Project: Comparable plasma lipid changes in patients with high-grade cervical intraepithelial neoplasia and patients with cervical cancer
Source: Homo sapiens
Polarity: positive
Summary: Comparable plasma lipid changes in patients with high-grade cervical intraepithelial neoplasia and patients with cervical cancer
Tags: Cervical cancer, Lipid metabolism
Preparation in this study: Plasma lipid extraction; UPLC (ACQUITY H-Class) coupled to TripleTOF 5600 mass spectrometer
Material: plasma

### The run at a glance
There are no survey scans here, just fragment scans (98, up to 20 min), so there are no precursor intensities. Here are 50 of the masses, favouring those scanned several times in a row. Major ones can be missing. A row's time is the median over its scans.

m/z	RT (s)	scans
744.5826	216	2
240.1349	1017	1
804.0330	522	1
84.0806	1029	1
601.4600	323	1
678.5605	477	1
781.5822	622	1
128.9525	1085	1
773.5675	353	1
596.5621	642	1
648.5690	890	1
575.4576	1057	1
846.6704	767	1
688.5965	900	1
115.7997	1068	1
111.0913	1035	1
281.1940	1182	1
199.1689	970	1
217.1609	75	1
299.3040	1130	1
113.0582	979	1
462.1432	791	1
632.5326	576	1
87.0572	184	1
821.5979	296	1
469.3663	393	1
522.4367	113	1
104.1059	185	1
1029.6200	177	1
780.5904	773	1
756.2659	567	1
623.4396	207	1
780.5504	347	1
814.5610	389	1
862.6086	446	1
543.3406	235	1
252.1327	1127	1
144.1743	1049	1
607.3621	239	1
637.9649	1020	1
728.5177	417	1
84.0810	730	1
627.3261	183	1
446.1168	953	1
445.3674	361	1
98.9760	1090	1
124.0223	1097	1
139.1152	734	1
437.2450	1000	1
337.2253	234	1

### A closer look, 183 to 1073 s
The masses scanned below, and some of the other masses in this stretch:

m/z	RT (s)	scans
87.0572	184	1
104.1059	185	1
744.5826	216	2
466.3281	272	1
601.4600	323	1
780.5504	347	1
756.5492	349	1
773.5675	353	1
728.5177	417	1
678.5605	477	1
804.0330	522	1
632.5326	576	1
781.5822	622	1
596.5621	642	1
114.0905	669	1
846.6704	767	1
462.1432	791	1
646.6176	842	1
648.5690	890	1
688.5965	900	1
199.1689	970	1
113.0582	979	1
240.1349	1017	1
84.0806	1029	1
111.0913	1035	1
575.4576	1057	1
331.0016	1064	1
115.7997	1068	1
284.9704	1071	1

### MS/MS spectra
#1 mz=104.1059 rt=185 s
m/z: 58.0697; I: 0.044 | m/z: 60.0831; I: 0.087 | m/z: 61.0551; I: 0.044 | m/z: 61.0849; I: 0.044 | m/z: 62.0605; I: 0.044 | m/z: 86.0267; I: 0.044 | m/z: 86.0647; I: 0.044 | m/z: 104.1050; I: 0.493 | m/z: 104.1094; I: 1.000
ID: Best ion formula, uncertain: C5H14NO+.

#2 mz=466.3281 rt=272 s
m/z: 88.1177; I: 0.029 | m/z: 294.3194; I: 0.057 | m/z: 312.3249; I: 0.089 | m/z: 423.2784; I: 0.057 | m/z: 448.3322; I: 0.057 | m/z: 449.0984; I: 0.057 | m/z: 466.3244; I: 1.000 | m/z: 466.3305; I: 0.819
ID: Best ion formula, uncertain: C23H49NO6P+.

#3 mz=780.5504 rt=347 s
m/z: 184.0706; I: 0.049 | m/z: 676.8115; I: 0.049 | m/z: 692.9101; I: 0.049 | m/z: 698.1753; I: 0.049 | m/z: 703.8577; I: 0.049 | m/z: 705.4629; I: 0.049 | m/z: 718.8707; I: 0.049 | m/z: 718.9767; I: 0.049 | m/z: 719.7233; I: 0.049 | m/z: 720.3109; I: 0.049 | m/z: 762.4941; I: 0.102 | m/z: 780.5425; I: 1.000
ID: Best ion formula, uncertain: C44H79NO8P+.

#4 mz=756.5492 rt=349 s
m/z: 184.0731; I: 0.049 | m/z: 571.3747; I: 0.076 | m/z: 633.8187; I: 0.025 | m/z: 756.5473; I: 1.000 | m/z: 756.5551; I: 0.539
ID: Likely the lipid PC 34:3 (C42H78NO8P, [M+H]+). Confidence 0.81.
Peaks: 184.0731 C5H15NO4P+ | 571.3747 C31H56O7P+ | 756.5473 C42H79NO8P+ precursor | 756.5551 C42H79NO8P+ precursor

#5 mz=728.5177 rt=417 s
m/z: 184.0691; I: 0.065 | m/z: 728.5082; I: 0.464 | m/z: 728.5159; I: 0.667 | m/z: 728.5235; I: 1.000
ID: Best ion formula, uncertain: C40H75NO8P+. This scan alone may not settle the call.

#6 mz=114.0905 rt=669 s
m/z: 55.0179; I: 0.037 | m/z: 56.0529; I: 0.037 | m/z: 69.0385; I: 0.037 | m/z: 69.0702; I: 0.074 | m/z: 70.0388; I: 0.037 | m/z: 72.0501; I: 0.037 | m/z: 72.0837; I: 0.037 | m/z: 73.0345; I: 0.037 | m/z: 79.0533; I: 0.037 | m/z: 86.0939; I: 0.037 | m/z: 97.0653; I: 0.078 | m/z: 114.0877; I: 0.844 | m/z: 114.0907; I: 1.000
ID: Best ion formula, uncertain: C6H12NO+.

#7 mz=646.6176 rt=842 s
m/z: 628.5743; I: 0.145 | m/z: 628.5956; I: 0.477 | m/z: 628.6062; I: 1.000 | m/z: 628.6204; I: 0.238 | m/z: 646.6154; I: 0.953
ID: Likely inorganic or metal-containing ion. Confidence 0.65.

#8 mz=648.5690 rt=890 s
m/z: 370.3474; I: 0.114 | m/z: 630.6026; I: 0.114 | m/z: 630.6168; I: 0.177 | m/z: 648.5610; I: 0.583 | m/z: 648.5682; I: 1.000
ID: Likely inorganic or metal-containing ion. Confidence 0.65.

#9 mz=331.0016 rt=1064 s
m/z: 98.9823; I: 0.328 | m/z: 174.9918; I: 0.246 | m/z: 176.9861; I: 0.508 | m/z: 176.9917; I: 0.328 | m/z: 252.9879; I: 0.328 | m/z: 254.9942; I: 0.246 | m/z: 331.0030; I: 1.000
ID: Likely inorganic or metal-containing ion. Confidence 0.65.

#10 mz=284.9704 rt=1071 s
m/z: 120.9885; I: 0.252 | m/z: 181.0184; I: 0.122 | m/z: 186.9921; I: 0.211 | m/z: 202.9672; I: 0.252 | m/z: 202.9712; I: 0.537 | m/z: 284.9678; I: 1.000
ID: Likely inorganic or metal-containing ion. Confidence 0.65.

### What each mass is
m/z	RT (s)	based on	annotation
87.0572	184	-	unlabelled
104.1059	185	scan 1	tentatively C5H14NO+
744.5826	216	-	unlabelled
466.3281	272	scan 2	tentatively C23H49NO6P+
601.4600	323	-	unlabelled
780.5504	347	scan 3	tentatively C44H79NO8P+
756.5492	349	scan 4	likely PC 34:3, C42H78NO8P [M+H]+
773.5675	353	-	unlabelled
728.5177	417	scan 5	tentatively C40H75NO8P+
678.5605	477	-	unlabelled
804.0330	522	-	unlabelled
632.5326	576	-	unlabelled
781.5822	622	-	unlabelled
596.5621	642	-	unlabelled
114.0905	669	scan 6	tentatively C6H12NO+
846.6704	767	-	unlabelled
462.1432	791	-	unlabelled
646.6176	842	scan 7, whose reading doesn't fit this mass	unlabelled
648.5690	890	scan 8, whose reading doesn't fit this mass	unlabelled
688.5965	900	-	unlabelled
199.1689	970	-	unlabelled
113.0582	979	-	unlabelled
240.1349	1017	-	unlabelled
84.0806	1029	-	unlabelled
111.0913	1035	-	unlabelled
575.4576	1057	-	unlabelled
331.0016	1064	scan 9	probably an inorganic or metal-containing ion
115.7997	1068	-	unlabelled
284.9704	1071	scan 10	probably an inorganic or metal-containing ion